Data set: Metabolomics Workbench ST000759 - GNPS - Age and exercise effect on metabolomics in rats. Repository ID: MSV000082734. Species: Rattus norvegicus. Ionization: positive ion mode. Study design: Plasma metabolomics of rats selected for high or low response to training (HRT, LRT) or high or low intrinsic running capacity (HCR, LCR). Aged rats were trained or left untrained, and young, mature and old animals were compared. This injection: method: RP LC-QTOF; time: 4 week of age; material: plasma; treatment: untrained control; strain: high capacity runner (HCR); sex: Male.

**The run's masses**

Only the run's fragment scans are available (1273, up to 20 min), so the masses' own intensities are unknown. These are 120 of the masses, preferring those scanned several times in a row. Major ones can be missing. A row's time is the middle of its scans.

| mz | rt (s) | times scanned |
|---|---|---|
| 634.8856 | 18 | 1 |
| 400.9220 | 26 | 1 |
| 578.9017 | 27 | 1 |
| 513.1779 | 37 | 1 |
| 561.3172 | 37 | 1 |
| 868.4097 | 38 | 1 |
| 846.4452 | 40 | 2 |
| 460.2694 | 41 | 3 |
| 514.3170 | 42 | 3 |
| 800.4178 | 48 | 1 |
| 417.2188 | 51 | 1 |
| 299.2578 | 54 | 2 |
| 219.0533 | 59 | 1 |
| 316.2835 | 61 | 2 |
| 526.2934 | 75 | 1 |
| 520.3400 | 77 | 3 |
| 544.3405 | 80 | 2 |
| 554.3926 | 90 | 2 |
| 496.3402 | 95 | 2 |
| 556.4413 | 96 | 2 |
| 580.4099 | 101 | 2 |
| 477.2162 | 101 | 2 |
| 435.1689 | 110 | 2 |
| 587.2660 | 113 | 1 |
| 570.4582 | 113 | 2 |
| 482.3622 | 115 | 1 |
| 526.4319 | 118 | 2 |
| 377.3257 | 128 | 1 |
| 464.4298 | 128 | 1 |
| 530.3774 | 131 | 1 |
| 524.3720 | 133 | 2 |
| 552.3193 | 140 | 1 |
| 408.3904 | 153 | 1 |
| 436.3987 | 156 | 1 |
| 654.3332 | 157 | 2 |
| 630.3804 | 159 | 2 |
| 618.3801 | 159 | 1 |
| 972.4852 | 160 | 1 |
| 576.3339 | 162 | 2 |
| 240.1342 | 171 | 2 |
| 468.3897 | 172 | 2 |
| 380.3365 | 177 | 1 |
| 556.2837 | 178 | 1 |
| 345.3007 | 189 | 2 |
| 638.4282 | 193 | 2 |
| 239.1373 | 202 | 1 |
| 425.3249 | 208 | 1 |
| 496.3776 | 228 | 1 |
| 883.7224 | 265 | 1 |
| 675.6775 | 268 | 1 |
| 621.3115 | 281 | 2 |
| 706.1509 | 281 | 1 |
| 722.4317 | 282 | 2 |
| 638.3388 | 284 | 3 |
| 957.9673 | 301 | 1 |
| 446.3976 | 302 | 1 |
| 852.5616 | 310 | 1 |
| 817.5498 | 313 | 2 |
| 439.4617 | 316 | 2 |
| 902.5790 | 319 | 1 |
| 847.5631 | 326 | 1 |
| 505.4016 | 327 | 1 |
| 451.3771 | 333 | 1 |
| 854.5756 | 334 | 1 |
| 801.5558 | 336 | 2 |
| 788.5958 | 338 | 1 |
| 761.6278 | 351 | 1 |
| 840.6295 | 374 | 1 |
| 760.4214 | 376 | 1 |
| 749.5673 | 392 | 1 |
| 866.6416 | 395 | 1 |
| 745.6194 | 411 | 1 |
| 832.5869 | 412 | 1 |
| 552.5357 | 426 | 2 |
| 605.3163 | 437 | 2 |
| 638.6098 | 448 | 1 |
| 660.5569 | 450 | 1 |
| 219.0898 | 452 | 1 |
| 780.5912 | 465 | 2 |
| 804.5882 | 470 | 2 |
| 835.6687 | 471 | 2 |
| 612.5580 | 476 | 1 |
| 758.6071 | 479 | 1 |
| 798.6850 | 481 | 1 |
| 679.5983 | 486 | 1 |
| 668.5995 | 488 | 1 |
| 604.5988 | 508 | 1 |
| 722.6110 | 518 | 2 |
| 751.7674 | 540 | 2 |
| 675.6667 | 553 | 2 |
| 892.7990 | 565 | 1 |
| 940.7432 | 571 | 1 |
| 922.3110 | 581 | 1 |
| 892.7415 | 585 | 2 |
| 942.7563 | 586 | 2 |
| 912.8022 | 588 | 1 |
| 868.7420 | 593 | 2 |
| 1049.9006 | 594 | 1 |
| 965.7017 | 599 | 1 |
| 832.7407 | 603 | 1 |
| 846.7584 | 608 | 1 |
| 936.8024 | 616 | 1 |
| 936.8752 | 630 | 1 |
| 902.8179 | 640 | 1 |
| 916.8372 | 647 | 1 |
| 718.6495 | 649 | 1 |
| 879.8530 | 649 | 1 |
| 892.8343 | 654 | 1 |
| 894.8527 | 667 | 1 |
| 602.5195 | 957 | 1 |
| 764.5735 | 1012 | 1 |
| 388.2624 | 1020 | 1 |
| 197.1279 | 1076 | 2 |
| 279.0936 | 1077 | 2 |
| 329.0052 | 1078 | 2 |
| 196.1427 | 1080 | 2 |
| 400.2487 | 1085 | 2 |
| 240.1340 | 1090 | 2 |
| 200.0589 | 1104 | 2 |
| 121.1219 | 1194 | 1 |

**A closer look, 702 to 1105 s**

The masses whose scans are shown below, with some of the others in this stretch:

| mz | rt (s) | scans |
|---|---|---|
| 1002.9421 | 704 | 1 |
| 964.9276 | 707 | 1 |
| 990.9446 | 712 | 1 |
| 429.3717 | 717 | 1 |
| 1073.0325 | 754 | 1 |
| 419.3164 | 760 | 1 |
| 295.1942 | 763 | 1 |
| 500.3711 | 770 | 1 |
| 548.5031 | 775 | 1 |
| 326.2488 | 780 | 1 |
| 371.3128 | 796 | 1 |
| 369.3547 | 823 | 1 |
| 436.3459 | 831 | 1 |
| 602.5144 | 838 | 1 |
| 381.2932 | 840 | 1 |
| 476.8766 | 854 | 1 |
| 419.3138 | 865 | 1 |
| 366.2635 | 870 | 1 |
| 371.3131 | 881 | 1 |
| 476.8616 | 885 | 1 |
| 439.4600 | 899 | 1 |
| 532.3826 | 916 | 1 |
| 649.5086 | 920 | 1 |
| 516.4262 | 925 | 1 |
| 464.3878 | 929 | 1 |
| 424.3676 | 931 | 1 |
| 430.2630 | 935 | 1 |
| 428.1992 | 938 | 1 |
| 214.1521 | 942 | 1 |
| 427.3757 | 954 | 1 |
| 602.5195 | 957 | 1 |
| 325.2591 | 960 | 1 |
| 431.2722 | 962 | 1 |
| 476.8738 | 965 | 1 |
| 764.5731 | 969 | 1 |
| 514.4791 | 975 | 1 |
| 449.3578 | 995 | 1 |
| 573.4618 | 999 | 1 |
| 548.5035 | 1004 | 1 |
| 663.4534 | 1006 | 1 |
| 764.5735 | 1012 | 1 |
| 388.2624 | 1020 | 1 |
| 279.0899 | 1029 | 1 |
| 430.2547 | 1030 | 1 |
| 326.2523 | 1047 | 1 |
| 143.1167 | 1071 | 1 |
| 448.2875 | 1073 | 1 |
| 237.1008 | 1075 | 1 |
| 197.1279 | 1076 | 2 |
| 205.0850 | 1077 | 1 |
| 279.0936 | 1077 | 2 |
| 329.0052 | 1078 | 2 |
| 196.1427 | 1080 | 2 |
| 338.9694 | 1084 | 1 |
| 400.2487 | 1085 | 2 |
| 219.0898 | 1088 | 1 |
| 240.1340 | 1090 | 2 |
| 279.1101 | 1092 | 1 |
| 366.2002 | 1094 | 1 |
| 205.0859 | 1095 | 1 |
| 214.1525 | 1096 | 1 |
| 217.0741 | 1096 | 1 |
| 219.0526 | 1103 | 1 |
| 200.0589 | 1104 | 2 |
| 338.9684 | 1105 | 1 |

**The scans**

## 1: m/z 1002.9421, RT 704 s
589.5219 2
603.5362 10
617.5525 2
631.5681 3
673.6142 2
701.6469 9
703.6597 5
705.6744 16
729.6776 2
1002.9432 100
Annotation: Lipid: TG 61:2 (C64H120O6, [M+NH4]+).
Peak assignments: 1002.9432 C64H124NO6+ (precursor); 729.6776 C48H89O4+; 705.6744 C46H89O4+; 703.6597 C46H87O4+; 701.6469 C46H85O4+; 673.6142 C44H81O4+; 631.5681 C41H75O4+; 617.5525 C40H73O4+; 603.5362 C39H71O4+; 589.5219 C38H69O4+

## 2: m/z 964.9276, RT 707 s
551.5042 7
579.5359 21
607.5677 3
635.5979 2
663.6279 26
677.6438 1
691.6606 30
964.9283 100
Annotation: Level 3: TG 58:0 | C61H118O6 | [M+NH4]+.
Peak assignments: 964.9283 C61H122NO6+ (precursor); 691.6606 C45H87O4+; 677.6438 C44H85O4+; 663.6279 C43H83O4+; 635.5979 C41H79O4+; 607.5677 C39H75O4+; 579.5359 C37H71O4+; 551.5042 C35H67O4+

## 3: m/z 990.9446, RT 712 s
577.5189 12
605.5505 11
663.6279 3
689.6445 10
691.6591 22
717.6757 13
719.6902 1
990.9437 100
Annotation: [M+NH4]+ of TG 60:1, C63H120O6 (rule-based lipid annotation).
Peak assignments: 990.9437 C63H124NO6+ (precursor); 719.6902 C47H91O4+; 717.6757 C47H89O4+; 691.6591 C45H87O4+; 689.6445 C45H85O4+; 663.6279 C43H83O4+; 605.5505 C39H73O4+; 577.5189 C37H69O4+

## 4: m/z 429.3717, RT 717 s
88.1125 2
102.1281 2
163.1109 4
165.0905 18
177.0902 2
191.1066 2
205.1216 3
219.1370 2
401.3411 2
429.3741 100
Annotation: Composition C29H49O2+; not identified further. Confidence 0.99.
Chance of each structure for C29H48O2 [M+H]+: Cc1c(C)c2c(c(C)c1O)C=CC(C)(CCCC(C)CCCC(C)CCCC(C)C)O2 0.27; C=C(C)C(CCC(C)CCCC(C)C)CCC1(C)CCc2c(C)c(O)c(C)c(C)c2O1 0.04; something else 0.69
Peak assignments: 429.3741 C29H49O2+ (precursor); 401.3411 C27H45O2+ (C2H4 lost); 219.1370 C14H19O2+; 205.1216 C13H17O2+; 191.1066 C12H15O2+; 177.0902 C11H13O2+; 165.0905 C10H13O2+; 163.1109 C11H15O+

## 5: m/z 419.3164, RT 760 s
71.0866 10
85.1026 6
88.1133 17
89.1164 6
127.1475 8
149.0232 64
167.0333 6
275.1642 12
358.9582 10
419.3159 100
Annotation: C26H43O4+; most likely C26H42O4 as [M+H]+. No structure assigned. Confidence 0.96.
Peak assignments: 419.3159 C26H43O4+ (precursor); 275.1642 C17H23O3+; 167.0333 C8H7O4+; 149.0232 C8H5O3+; 127.1475 C9H19+; 71.0866 C5H11+

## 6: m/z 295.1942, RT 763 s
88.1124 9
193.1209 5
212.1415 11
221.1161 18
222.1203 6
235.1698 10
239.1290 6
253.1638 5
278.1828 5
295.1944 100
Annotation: Low-mass fragments fit 88.1124 C5H14N+.

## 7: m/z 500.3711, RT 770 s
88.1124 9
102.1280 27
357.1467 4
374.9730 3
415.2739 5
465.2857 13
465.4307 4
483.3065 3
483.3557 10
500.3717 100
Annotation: Low-mass fragments fit 102.1280 C6H16N+, 88.1124 C5H14N+.

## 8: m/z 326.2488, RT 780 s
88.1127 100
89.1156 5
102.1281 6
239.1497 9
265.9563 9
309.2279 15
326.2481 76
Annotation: Low-mass fragments fit 102.1281 C6H16N+, 88.1127 C5H14N+. Formula candidates: C22H32NO+, score 0.46.

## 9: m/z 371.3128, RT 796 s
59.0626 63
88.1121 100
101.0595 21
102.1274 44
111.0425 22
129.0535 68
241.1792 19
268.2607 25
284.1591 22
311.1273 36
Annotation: Low-mass fragments fit 102.1274 C6H16N+, 88.1121 C5H14N+.

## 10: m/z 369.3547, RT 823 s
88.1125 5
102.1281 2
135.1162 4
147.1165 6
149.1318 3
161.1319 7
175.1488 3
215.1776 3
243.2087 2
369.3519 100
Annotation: Composition C27H45+; not identified further. Confidence 1.00.
Peak assignments: 369.3519 C27H45+ (precursor); 175.1488 C13H19+; 161.1319 C12H17+; 149.1318 C11H17+; 147.1165 C11H15+; 135.1162 C10H15+

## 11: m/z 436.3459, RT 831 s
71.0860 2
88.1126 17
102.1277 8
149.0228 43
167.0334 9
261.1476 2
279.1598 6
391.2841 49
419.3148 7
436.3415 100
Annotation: Low-mass fragments fit 102.1277 C6H16N+, 88.1126 C5H14N+.

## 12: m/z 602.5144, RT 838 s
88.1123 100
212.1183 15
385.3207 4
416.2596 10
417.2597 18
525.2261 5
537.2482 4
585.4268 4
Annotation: Low-mass fragments fit 88.1123 C5H14N+. Formula candidates: C38H68NO4+, score 0.37.

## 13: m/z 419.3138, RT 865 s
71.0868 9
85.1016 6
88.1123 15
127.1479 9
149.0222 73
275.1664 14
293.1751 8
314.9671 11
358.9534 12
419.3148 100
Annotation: C26H43O4+; most likely C26H42O4 as [M+H]+. No structure assigned. Confidence 0.96.
Peak assignments: 419.3148 C26H43O4+ (precursor); 293.1751 C17H25O4+; 275.1664 C17H23O3+; 149.0222 C8H5O3+; 127.1479 C9H19+; 85.1016 C6H13+

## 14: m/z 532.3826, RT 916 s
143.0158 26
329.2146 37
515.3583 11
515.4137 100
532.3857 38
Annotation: Ion formula probably C28H54NO8+. Much of the strong signal is not assigned to this ion.

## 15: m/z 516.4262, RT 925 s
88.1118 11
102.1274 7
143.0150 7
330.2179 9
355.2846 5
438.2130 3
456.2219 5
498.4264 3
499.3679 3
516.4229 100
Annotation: Ion formula probably C29H58NO6+.

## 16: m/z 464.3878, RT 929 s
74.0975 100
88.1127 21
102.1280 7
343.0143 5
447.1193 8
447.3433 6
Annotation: Formula candidates: C32H50NO+, score 0.62. If C32H50NO+: fragment formulas: 102.1280 C6H16N+, 88.1127 C5H14N+, 74.0975 C4H12N+.

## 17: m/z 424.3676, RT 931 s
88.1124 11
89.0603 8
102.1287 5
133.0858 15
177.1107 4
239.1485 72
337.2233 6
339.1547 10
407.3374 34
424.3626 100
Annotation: Ion formula probably C22H50NO6+. Confidence 0.53.
Chance of each structure for C22H46O6 [M+NH4]+: Laureth-5, CCCCCCCCCCCCOCCOCCOCCOCCOCCO 0.19; something else 0.81
Peak assignments: 424.3626 C22H50NO6+ (precursor); 407.3374 C22H47O6+ (NH3 lost); 239.1485 C10H23O6+

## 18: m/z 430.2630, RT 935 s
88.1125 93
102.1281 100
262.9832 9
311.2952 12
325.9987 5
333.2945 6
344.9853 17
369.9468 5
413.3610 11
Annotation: Low-mass fragments fit 102.1281 C6H16N+, 88.1125 C5H14N+. Formula candidates: C22H40NO5S+, score 0.27.

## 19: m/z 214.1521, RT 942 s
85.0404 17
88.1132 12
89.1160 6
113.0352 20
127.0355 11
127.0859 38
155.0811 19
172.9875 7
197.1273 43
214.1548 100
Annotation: Low-mass fragments fit 88.1132 C5H14N+. Formula candidates: C8H21N3NaO2+, score 0.15.

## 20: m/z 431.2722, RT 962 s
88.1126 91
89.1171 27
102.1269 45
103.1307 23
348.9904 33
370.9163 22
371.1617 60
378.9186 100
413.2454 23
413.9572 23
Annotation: Low-mass fragments fit 102.1269 C6H16N+, 88.1126 C5H14N+.

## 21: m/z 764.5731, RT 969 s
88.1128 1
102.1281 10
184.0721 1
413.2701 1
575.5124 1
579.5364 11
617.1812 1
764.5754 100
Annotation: Low-mass fragments fit 102.1281 C6H16N+, 88.1128 C5H14N+.

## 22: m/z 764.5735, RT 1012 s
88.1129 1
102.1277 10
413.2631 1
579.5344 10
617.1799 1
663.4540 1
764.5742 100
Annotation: Low-mass fragments fit 102.1277 C6H16N+, 88.1129 C5H14N+.

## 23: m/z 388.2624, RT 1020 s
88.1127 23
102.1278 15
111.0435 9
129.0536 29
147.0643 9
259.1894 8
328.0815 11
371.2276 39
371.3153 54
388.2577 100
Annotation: Low-mass fragments fit 102.1278 C6H16N+, 88.1127 C5H14N+.

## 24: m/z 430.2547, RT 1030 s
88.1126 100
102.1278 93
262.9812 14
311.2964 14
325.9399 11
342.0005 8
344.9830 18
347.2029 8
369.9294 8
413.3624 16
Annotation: Low-mass fragments fit 102.1278 C6H16N+, 88.1126 C5H14N+.

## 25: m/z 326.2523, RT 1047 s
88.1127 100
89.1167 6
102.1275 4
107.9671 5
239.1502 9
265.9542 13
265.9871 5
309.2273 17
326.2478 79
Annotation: Low-mass fragments fit 88.1127 C5H14N+. Formula candidates: C19H36NOS+, score 0.08.

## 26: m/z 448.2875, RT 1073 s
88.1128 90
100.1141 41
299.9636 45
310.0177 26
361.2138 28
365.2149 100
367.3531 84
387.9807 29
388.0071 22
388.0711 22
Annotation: Low-mass fragments fit 88.1128 C5H14N+.

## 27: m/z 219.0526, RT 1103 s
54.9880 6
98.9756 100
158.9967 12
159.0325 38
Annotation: Reads as metal adduct ion. Confidence 0.60.

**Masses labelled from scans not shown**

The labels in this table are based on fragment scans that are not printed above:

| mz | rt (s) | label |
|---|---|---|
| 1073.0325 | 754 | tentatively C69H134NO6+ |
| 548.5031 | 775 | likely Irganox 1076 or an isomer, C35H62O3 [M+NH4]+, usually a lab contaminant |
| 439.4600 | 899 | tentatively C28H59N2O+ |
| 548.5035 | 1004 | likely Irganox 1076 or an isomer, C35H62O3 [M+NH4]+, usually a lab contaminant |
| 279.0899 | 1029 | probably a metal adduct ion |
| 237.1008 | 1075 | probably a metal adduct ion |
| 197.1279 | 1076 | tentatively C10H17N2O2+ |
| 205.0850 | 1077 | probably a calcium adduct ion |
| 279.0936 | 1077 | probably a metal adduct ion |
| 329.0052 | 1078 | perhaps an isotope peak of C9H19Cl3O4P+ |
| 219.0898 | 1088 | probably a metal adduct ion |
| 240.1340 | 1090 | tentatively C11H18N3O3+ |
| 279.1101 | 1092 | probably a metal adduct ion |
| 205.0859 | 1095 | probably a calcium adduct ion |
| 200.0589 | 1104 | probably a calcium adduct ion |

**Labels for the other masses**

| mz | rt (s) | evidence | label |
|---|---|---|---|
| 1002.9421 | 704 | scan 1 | TG 61:2, C64H120O6 [M+NH4]+ |
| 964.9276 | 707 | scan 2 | TG 58:0, C61H118O6 [M+NH4]+ |
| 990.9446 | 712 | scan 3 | TG 60:1, C63H120O6 [M+NH4]+ |
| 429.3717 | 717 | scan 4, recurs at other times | C29H49O2+ (perhaps background, or a peak's tail) |
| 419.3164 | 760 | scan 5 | probably C26H42O4 [M+H]+ |
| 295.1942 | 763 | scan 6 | not assigned |
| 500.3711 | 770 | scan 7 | not assigned |
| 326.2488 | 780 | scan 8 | not assigned |
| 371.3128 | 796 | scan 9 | not assigned |
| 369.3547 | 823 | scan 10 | C27H45+ |
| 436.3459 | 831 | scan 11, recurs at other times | not assigned (perhaps background, or a peak's tail) |
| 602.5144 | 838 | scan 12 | not assigned |
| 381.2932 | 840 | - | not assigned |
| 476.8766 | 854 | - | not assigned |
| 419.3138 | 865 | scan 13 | probably C26H42O4 [M+H]+ |
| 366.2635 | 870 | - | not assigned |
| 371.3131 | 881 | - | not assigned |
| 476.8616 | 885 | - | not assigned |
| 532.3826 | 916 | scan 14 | tentatively C28H54NO8+ (the spectrum may be mixed) |
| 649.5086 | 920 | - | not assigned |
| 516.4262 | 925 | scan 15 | tentatively C29H58NO6+ |
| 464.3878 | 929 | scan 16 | not assigned |
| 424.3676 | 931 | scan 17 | tentatively C22H50NO6+ |
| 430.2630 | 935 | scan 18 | not assigned |
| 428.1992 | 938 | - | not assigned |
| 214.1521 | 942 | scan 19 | not assigned |
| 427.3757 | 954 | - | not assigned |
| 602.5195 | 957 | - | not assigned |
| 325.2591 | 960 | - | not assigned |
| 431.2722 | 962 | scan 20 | not assigned |
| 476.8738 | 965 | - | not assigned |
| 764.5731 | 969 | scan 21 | not assigned |
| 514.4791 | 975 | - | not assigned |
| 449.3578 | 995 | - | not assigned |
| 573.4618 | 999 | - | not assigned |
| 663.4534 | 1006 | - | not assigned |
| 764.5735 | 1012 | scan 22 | not assigned |
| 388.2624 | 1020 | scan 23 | not assigned |
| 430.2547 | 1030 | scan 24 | not assigned |
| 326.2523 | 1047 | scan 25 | not assigned |
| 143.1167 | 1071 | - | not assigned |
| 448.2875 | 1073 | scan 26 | not assigned |
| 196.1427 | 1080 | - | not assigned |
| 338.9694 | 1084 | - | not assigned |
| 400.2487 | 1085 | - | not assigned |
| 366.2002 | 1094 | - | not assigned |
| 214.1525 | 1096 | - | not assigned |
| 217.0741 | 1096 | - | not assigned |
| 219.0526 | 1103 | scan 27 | probably a metal adduct ion |
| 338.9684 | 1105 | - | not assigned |